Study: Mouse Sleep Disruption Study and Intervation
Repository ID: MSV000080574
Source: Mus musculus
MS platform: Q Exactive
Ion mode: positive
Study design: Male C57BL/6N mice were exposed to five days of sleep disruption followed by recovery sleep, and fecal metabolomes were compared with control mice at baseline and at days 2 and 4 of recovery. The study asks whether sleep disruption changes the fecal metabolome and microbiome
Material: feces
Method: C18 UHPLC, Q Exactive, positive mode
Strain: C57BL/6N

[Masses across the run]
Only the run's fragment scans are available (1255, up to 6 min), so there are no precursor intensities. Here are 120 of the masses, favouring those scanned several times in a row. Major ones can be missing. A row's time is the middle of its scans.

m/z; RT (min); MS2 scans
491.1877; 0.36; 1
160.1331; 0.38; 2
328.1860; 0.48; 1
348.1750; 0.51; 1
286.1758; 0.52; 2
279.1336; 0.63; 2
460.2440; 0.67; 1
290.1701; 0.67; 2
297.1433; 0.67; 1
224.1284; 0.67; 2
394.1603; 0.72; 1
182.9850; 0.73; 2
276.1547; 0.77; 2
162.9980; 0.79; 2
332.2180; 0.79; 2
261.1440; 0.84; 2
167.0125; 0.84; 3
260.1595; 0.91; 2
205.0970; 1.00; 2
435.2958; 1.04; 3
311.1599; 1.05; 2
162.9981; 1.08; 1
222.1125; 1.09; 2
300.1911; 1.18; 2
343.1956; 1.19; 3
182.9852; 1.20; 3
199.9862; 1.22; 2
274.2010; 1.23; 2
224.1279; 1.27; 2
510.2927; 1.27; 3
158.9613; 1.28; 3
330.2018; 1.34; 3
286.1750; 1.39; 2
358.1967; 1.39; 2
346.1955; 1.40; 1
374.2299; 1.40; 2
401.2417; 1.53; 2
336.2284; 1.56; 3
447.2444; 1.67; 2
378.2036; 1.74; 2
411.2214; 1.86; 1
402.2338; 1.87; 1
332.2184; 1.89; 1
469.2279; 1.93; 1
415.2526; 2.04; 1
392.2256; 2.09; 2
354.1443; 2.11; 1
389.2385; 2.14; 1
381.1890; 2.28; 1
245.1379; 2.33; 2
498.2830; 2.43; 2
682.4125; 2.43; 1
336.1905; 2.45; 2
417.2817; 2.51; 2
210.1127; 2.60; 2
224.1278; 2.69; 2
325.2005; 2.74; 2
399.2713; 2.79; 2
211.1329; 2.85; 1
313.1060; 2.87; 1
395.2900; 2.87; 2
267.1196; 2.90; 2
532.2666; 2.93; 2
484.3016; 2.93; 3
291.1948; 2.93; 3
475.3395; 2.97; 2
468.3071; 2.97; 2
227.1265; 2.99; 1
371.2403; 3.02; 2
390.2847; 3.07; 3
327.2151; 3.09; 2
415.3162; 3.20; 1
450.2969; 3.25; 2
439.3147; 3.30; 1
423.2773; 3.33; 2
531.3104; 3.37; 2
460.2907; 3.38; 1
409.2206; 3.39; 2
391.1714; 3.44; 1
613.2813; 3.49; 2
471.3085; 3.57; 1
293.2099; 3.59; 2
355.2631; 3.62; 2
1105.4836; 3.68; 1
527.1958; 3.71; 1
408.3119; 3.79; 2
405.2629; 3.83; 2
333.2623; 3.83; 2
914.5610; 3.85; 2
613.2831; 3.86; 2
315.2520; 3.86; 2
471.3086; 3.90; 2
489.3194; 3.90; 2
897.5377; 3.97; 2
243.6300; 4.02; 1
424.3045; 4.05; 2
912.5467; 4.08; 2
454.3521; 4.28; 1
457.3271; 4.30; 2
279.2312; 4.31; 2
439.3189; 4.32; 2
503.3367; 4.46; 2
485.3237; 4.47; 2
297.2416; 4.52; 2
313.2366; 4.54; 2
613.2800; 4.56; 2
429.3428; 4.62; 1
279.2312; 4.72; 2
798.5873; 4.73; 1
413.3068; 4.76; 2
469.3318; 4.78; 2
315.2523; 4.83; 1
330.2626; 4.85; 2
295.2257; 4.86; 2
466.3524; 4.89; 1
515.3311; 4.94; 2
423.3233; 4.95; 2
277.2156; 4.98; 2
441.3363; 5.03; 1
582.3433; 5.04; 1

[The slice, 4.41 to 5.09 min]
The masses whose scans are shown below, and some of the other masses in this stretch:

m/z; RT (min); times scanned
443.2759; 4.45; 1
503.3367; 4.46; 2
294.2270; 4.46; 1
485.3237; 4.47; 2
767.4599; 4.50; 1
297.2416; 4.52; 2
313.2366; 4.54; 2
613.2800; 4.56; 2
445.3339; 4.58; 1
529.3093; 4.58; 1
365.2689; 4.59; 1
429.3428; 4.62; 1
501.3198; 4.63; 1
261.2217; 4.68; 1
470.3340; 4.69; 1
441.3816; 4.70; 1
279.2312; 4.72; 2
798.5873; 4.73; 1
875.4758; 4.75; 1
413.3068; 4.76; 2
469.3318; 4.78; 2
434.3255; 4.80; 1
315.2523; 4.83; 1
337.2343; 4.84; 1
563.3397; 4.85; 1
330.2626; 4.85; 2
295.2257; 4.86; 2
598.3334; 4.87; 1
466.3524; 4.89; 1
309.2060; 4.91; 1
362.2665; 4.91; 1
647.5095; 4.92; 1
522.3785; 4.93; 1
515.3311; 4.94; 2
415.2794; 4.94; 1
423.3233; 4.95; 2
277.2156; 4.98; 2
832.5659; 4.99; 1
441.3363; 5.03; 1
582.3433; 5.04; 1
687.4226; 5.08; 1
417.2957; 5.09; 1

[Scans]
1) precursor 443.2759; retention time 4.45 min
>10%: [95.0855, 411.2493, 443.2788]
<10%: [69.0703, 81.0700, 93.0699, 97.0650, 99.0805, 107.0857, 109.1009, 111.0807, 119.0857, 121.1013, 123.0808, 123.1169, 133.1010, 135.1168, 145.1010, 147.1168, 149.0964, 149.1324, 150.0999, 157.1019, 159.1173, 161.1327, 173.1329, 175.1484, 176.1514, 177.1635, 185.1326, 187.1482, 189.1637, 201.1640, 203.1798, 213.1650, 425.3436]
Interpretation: Losses from the precursor: CH4O to 411.2493. By mass alone: 173.1329 C13H17+, 161.1327 C12H17+, 159.1173 C12H15+, 157.1019 C12H13+, 149.1324 C11H17+, 149.0964 C10H13O+, 147.1168 C11H15+, 145.1010 C11H13+, 135.1168 C10H15+, 133.1010 C10H13+, 123.1169 C9H15+, 123.0808 C8H11O+, 119.0857 C9H11+, 111.0807 C7H11O+, 109.1009 C8H13+, 107.0857 C8H11+, 97.0650 C6H9O+, 95.0855 C7H11+, 93.0699 C7H9+, 81.0700 C6H9+, 69.0703 C5H9+. Formula candidates: C22H39N2O7+, score 0.11. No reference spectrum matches.

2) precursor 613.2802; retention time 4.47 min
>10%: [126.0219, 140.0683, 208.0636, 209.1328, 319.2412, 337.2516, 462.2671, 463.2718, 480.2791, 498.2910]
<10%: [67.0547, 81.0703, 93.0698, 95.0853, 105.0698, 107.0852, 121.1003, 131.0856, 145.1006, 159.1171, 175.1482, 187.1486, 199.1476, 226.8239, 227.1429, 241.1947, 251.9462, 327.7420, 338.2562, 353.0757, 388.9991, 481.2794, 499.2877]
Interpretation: Tentatively 3-Sulfocholyltaurine, CC(CCC(=O)NCCS(=O)(=O)O)C1CCC2C3C(O)CC4CC(OS(=O)(=O)O)CCC4(C)C3CC(O)C12C or a related isomer (C26H45NO10S2, [M+NH4]+). Likely class: Steroids and steroid derivatives.
Candidates for C26H45NO10S2 [M+NH4]+, with the chance of each: 3-Sulfocholyltaurine, CC(CCC(=O)NCCS(=O)(=O)O)C1CCC2C3C(O)CC4CC(OS(=O)(=O)O)CCC4(C)C3CC(O)C12C 0.24; CC(CCC(=O)NCCS(=O)(=O)O)C1CCC2C3C(OS(=O)(=O)O)CC4CC(O)CCC4(C)C3CC(O)C12C 0.14; CC(CCC(=O)NCCS(=O)(=O)O)C1CCC2C3C(O)CC4CC(O)CCC4(C)C3CC(OS(=O)(=O)O)C12C (in silico) 0.03; something else 0.59
Assigned peaks: 81.0703 C6H9+; 95.0853 C7H11+; 126.0219 C2H8NO3S+; 159.1171 C12H15+; 187.1486 C14H19+; 199.1476 C15H19+; 208.0636 C7H14NO4S+; 227.1429 C16H19O+; 241.1947 C18H25+; 462.2671 C22H40NO9+ loss of C4H9NOS2; 498.2910 C23H48NO6S2+ loss of C3HNO4

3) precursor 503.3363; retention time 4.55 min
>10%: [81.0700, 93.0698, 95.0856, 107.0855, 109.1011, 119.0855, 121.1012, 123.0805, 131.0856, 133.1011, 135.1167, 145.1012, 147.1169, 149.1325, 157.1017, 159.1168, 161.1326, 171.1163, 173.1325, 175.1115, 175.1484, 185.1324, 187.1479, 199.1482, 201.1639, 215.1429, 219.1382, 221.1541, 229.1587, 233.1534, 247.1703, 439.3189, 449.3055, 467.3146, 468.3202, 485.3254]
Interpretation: Formula C30H46O6, ion [M+H]+. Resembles ilexgeninA (CC1CCC2(C(=O)O)CCC3(C)C(=CCC4C5(C)CCC(O)C(C)(C(=O)O)C5CCC43C)C2C1(C)O) but not peak for peak; possibly an isomer.
Assigned peaks: 81.0700 C6H9+; 93.0698 C7H9+; 95.0856 C7H11+; 107.0855 C8H11+; 109.1011 C8H13+; 119.0855 C9H11+; 131.0856 C10H11+; 133.1011 C10H13+; 135.1167 C10H15+; 145.1012 C11H13+; 147.1169 C11H15+; 149.1325 C11H17+; 157.1017 C12H13+; 159.1168 C12H15+; 161.1326 C12H17+; 171.1163 C13H15+; 173.1325 C13H17+; 175.1115 C12H15O+; 175.1484 C13H19+; 185.1324 C14H17+; 187.1479 C14H19+; 199.1482 C15H19+; 201.1639 C15H21+; 219.1382 C14H19O2+; 221.1541 C14H21O2+; 247.1703 C16H23O2+; 439.3189 C29H43O3+ loss of CH2O2 + H2O; 467.3146 C30H43O4+ loss of 2 H2O; 485.3254 C30H45O5+ loss of H2O

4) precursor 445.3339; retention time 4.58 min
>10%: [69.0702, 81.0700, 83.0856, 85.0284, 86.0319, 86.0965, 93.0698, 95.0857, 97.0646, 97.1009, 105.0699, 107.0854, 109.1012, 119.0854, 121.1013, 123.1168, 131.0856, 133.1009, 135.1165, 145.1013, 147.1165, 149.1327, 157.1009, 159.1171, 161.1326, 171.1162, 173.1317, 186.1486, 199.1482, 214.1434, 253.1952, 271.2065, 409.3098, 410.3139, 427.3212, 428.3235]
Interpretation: By mass alone: 173.1317 C13H17+, 171.1162 C13H15+, 161.1326 C12H17+, 159.1171 C12H15+, 157.1009 C12H13+, 149.1327 C11H17+, 147.1165 C11H15+, 145.1013 C11H13+, 135.1165 C10H15+, 133.1009 C10H13+, 131.0856 C10H11+, 123.1168 C9H15+, 119.0854 C9H11+, 109.1012 C8H13+, 107.0854 C8H11+, 105.0699 C8H9+, 97.1009 C7H13+, 95.0857 C7H11+, 93.0698 C7H9+, 86.0965 C5H12N+, 85.0284 C4H5O2+, 83.0856 C6H11+, 81.0700 C6H9+, 69.0702 C5H9+. Formula: undetermined. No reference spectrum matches.

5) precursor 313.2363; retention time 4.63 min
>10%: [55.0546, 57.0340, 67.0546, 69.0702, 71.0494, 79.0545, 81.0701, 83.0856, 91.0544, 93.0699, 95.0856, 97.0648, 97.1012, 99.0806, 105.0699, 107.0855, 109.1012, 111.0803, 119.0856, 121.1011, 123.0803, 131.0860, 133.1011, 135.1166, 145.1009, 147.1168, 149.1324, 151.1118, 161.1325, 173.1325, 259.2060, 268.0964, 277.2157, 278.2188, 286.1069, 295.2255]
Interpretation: Ion formula C18H33O4+; adduct and structure open.
Assigned peaks: 55.0546 C4H7+; 57.0340 C3H5O+; 67.0546 C5H7+; 69.0702 C5H9+; 71.0494 C4H7O+; 79.0545 C6H7+; 81.0701 C6H9+; 83.0856 C6H11+; 91.0544 C7H7+; 93.0699 C7H9+; 95.0856 C7H11+; 97.0648 C6H9O+; 97.1012 C7H13+; 99.0806 C6H11O+; 105.0699 C8H9+; 107.0855 C8H11+; 109.1012 C8H13+; 111.0803 C7H11O+; 119.0856 C9H11+; 123.0803 C8H11O+ loss of C10H22O3; 131.0860 C10H11+; 133.1011 C10H13+; 135.1166 C10H15+ loss of C8H18O4; 145.1009 C11H13+; 147.1168 C11H15+; 149.1324 C11H17+ loss of C7H16O4; 151.1118 C10H15O+ loss of C8H18O3; 161.1325 C12H17+; 259.2060 C18H27O+ loss of 3 H2O; 277.2157 C18H29O2+ loss of 2 H2O; 295.2255 C18H31O3+ loss of H2O

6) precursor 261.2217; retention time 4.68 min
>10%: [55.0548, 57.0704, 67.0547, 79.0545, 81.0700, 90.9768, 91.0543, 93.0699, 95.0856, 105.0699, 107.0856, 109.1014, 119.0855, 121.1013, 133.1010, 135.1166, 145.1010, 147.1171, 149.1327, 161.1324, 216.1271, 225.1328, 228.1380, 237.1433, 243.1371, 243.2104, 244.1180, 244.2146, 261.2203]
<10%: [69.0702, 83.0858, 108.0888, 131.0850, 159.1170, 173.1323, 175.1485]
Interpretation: Ion formula C18H29O+; adduct and structure open.
Assigned peaks: 55.0548 C4H7+; 57.0704 C4H9+; 67.0547 C5H7+ loss of C13H22O; 69.0702 C5H9+ loss of C13H20O; 79.0545 C6H7+ loss of C12H22O; 81.0700 C6H9+ loss of C12H20O; 83.0858 C6H11+ loss of C12H18O; 91.0543 C7H7+ loss of C11H22O; 93.0699 C7H9+ loss of C11H20O; 95.0856 C7H11+ loss of C11H18O; 105.0699 C8H9+ loss of C10H20O; 107.0856 C8H11+ loss of C10H18O; 109.1014 C8H13+ loss of C10H16O; 119.0855 C9H11+ loss of C9H18O; 131.0850 C10H11+ loss of C8H18O; 133.1010 C10H13+ loss of C8H16O; 135.1166 C10H15+ loss of C8H14O; 145.1010 C11H13+ loss of C7H16O; 147.1171 C11H15+ loss of C7H14O; 149.1327 C11H17+ loss of C7H12O; 159.1170 C12H15+ loss of C6H14O; 161.1324 C12H17+ loss of C6H12O; 173.1323 C13H17+ loss of C5H12O; 175.1485 C13H19+ loss of C5H10O; 243.2104 C18H27+ loss of H2O; 261.2203 C18H29O+ (precursor)

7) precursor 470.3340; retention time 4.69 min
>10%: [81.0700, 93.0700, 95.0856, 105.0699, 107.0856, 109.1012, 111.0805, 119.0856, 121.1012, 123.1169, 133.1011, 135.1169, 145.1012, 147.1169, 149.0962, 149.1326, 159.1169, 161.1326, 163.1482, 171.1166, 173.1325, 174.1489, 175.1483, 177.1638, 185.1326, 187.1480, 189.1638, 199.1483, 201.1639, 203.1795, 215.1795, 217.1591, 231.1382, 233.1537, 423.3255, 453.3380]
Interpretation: By mass alone: 173.1325 C13H17+, 171.1166 C13H15+, 163.1482 C12H19+, 161.1326 C12H17+, 159.1169 C12H15+, 149.1326 C11H17+, 149.0962 C10H13O+, 147.1169 C11H15+, 145.1012 C11H13+, 135.1169 C10H15+, 133.1011 C10H13+, 123.1169 C9H15+, 119.0856 C9H11+, 109.1012 C8H13+, 107.0856 C8H11+, 105.0699 C8H9+, 95.0856 C7H11+, 93.0700 C7H9+, 81.0700 C6H9+. Formula: undetermined. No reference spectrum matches.

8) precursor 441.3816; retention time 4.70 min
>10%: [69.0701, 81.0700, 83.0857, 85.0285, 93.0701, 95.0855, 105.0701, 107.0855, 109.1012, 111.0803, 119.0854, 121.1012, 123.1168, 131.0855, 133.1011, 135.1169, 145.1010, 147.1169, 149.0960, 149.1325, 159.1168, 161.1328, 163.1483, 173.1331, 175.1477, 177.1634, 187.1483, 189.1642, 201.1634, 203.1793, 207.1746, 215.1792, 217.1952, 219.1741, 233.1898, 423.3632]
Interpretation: By mass alone: 173.1331 C13H17+, 163.1483 C12H19+, 161.1328 C12H17+, 159.1168 C12H15+, 149.1325 C11H17+, 147.1169 C11H15+, 145.1010 C11H13+, 135.1169 C10H15+, 133.1011 C10H13+, 131.0855 C10H11+, 123.1168 C9H15+, 119.0854 C9H11+, 109.1012 C8H13+, 107.0855 C8H11+, 105.0701 C8H9+, 95.0855 C7H11+, 93.0701 C7H9+, 85.0285 C4H5O2+, 83.0857 C6H11+, 81.0700 C6H9+, 69.0701 C5H9+. Formula candidates: C29H49N2O+, score 0.33. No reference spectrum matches.

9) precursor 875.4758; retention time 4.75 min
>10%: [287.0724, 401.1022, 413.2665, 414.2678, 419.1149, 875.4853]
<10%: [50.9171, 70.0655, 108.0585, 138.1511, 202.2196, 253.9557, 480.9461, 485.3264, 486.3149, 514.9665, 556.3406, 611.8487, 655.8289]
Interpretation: Likely formula C45H72O15 ([M+Na]+, ion C45H72NaO15+). This ion alone may not settle the call.
Assigned peaks: 287.0724 C10H16NaO8+; 401.1022 C24H17O6+; 875.4853 C45H72NaO15+ (precursor)

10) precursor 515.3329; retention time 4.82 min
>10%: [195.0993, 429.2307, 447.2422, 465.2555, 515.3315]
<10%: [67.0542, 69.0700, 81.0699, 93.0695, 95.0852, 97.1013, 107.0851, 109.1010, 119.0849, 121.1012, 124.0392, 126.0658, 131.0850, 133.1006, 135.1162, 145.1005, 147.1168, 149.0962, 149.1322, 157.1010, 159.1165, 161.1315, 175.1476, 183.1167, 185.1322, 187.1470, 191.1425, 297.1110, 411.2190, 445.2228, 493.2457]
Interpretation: By mass alone: 159.1165 C12H15+, 157.1010 C12H13+, 149.1322 C11H17+, 147.1168 C11H15+, 145.1005 C11H13+, 135.1162 C10H15+, 133.1006 C10H13+, 131.0850 C10H11+, 126.0658 C5H8N3O+, 119.0849 C9H11+, 109.1010 C8H13+, 107.0851 C8H11+, 97.1013 C7H13+, 95.0852 C7H11+, 93.0695 C7H9+, 81.0699 C6H9+, 69.0700 C5H9+, 67.0542 C5H7+. Formula: undetermined. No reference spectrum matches.

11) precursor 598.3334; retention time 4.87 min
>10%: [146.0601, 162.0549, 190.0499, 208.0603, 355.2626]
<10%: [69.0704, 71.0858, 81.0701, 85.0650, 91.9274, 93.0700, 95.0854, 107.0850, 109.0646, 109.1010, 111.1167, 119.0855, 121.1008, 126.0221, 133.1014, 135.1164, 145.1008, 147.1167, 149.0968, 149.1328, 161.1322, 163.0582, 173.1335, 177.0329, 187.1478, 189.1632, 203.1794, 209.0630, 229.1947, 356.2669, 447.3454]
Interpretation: By mass alone: 109.1010 C8H13+, 95.0854 C7H11+, 81.0701 C6H9+. Formula: undetermined. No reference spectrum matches.

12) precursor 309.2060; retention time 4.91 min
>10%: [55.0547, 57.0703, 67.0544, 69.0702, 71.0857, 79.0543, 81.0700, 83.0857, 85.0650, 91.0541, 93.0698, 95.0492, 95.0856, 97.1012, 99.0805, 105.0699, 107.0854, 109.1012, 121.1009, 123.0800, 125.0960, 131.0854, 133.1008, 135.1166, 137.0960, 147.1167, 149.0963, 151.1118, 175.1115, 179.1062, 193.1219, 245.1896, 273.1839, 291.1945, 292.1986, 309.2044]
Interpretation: A weak lead: FA 18:4;O2, C18H28O4, [M+H]+.
Assigned peaks: 55.0547 C4H7+; 57.0703 C4H9+; 67.0544 C5H7+; 69.0702 C5H9+; 71.0857 C5H11+; 79.0543 C6H7+; 81.0700 C6H9+; 83.0857 C6H11+; 85.0650 C5H9O+; 91.0541 C7H7+; 93.0698 C7H9+; 95.0492 C6H7O+; 95.0856 C7H11+; 97.1012 C7H13+; 99.0805 C6H11O+; 105.0699 C8H9+; 107.0854 C8H11+; 109.1012 C8H13+; 123.0800 C8H11O+ loss of C10H18O3; 125.0960 C8H13O+ loss of C10H16O3; 131.0854 C10H11+ loss of C8H18O4; 133.1008 C10H13+ loss of C8H16O4; 135.1166 C10H15+ loss of C8H14O4; 137.0960 C9H13O+ loss of C9H16O3; 147.1167 C11H15+ loss of C7H14O4; 149.0963 C10H13O+ loss of C8H16O3; 151.1118 C10H15O+ loss of C8H14O3; 175.1115 C12H15O+ loss of C6H14O3; 179.1062 C11H15O2+ loss of C7H14O2; 193.1219 C12H17O2+ loss of C6H12O2; 245.1896 C17H25O+ loss of CH2O2 + H2O; 273.1839 C18H25O2+ loss of 2 H2O; 291.1945 C18H27O3+ loss of H2O; 309.2044 C18H29O4+ (precursor)

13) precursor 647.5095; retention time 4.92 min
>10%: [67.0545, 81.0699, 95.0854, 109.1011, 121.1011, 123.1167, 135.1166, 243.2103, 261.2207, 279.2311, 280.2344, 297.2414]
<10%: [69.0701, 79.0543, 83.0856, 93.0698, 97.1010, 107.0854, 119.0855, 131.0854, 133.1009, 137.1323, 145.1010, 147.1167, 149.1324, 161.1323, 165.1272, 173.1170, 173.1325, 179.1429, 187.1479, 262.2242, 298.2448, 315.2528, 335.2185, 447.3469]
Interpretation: Tentative composition C36H71O9+. This ion alone may not settle the call.
Assigned peaks: 67.0545 C5H7+; 69.0701 C5H9+; 81.0699 C6H9+; 83.0856 C6H11+; 93.0698 C7H9+; 95.0854 C7H11+; 97.1010 C7H13+; 107.0854 C8H11+; 109.1011 C8H13+; 119.0855 C9H11+; 123.1167 C9H15+; 133.1009 C10H13+; 135.1166 C10H15+; 137.1323 C10H17+; 147.1167 C11H15+; 149.1324 C11H17+; 161.1323 C12H17+; 165.1272 C11H17O+; 173.1325 C13H17+; 179.1429 C12H19O+; 243.2103 C18H27+; 261.2207 C18H29O+; 279.2311 C18H31O2+; 297.2414 C18H33O3+

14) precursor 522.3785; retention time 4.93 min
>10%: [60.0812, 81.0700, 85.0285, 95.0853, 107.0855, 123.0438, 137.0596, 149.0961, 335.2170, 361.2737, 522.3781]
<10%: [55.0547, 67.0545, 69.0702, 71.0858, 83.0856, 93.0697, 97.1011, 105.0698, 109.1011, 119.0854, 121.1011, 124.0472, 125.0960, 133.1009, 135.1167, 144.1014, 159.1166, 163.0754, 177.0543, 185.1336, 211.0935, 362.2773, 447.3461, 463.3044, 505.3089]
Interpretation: Likely formula C30H51NO6 ([M+H]+, ion C30H52NO6+).
Candidates for C30H51NO6 [M+H]+, with the chance of each: C[N+](C)(C)CC(CC(=O)[O-])OC(=O)CCCCCCCCCCCCCCCCc1cc(O)cc(O)c1 (in silico) 0.13; CC(CCCCCCCCCCCCCCc1cc(O)cc(O)c1)C(=O)OC(CC(=O)[O-])C[N+](C)(C)C (in silico) 0.04; something else 0.83
Assigned peaks: 60.0812 C3H10N+; 67.0545 C5H7+; 69.0702 C5H9+; 71.0858 C5H11+; 81.0700 C6H9+; 83.0856 C6H11+; 85.0285 C4H5O2+; 93.0697 C7H9+; 95.0853 C7H11+; 97.1011 C7H13+; 107.0855 C8H11+; 109.1011 C8H13+; 123.0438 C7H7O2+; 125.0960 C8H13O+; 137.0596 C8H9O2+; 149.0961 C10H13O+; 177.0543 C10H9O3+; 361.2737 C23H37O3+ loss of C7H15NO3; 463.3044 C27H43O6+ loss of C3H9N; 522.3781 C30H52NO6+ (precursor)

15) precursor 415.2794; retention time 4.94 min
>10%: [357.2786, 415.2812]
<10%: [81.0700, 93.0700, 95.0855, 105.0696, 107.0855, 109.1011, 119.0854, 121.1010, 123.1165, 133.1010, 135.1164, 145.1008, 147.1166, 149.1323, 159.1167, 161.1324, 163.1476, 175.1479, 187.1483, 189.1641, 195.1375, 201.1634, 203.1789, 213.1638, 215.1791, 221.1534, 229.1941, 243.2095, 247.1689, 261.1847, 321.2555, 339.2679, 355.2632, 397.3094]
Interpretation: Likely ChenoDeoxyCholic acid, CC(CCC(=O)O)C1CCC2C3C(O)CC4CC(O)CCC4(C)C3CCC12C or a close isomer (C24H40O4, [M+Na]+). Likely class: Steroids and steroid derivatives.
Assigned peaks: 81.0700 C6H9+; 93.0700 C7H9+; 95.0855 C7H11+; 105.0696 C8H9+; 107.0855 C8H11+; 109.1011 C8H13+; 119.0854 C9H11+; 123.1165 C9H15+; 133.1010 C10H13+; 135.1164 C10H15+; 145.1008 C11H13+; 147.1166 C11H15+; 149.1323 C11H17+; 159.1167 C12H15+; 161.1324 C12H17+; 163.1476 C12H19+; 175.1479 C13H19+; 187.1483 C14H19+; 189.1641 C14H21+; 195.1375 C12H19O2+; 201.1634 C15H21+; 203.1789 C15H23+; 213.1638 C16H21+; 215.1791 C16H23+; 221.1534 C14H21O2+ loss of C10H19NaO2; 229.1941 C17H25+ loss of C7H15NaO4; 247.1689 C16H23O2+ loss of C8H17NaO2; 261.1847 C17H25O2+ loss of C7H15NaO2; 339.2679 C24H35O+; 355.2632 C24H35O2+; 357.2786 C24H37O2+; 415.2812 C24H40NaO4+ (precursor)

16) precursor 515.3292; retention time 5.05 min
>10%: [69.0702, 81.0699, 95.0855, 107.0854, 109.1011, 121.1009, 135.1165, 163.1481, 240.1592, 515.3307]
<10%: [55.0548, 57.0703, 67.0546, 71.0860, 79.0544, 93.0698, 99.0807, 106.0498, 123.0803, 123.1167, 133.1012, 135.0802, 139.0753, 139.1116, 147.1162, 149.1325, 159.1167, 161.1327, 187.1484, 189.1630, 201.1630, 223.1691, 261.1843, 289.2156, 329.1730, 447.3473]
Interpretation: By mass alone: 163.1481 C12H19+, 161.1327 C12H17+, 159.1167 C12H15+, 149.1325 C11H17+, 147.1162 C11H15+, 135.1165 C10H15+, 133.1012 C10H13+, 123.1167 C9H15+, 109.1011 C8H13+, 107.0854 C8H11+, 106.0498 C3H8NO3+, 99.0807 C6H11O+, 95.0855 C7H11+, 93.0698 C7H9+, 81.0699 C6H9+, 79.0544 C6H7+, 71.0860 C5H11+, 69.0702 C5H9+, 67.0546 C5H7+, 57.0703 C4H9+, 55.0548 C4H7+. Formula candidates: C30H47N2O3S+, score 0.13. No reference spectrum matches.

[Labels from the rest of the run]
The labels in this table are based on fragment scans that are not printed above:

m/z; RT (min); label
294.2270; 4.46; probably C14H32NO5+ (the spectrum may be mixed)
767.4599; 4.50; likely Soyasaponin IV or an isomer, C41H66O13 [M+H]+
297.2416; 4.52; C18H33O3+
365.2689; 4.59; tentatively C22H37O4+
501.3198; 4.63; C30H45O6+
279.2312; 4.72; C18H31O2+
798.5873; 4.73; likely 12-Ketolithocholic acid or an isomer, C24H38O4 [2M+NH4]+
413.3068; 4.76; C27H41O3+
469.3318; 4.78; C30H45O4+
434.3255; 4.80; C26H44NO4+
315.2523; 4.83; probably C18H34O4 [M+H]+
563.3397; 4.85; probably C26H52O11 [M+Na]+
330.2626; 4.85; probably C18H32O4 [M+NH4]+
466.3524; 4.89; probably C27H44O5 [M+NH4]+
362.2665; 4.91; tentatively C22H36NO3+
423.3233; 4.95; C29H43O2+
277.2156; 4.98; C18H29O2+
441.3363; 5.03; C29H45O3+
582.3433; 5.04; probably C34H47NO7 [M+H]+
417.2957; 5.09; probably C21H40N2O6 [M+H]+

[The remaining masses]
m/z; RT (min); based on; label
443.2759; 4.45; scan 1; unknown
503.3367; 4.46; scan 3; tentatively ilexgeninA or an isomer, C30H46O6 [M+H]+
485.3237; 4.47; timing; probably [M+H-H2O]+ of the molecule that gives 503.3367 (tentatively ilexgeninA or an isomer)
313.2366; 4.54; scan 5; C18H33O4+
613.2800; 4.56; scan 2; tentatively 3-Sulfocholyltaurine or an isomer, C26H45NO10S2 [M+NH4]+
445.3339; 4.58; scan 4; unknown
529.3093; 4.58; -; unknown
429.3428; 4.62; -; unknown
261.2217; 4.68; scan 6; C18H29O+
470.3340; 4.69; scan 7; unknown
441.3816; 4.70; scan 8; unknown
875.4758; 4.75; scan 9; probably C45H72O15 [M+Na]+
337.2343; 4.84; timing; probably [M+Na]+ of the molecule that gives 315.2523 (C18H34O4)
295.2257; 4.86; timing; probably [M+H-H2O]+ of the molecule that gives 330.2626 (C18H32O4)
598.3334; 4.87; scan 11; unknown
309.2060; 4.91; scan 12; tentatively FA 18:4;O2, C18H28O4 [M+H]+
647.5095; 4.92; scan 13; tentatively C36H71O9+
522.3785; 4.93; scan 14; probably C30H51NO6 [M+H]+
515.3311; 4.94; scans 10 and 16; unknown
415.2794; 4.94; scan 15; likely ChenoDeoxyCholic acid or an isomer, C24H40O4 [M+Na]+
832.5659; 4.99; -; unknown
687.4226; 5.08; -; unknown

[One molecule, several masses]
- At 4.46 min, 2 masses probably come from one molecule, tentatively ilexgeninA or an isomer (C30H46O6): 503.3367 [M+H]+ and 485.3237 [M+H-H2O]+.
- At 4.83 min, 2 masses probably come from one molecule, C18H34O4: 315.2523 [M+H]+ and 337.2343 [M+Na]+.
- At 4.85 min, 2 masses probably come from one molecule, C18H32O4: 330.2626 [M+NH4]+ and 295.2257 [M+H-H2O]+.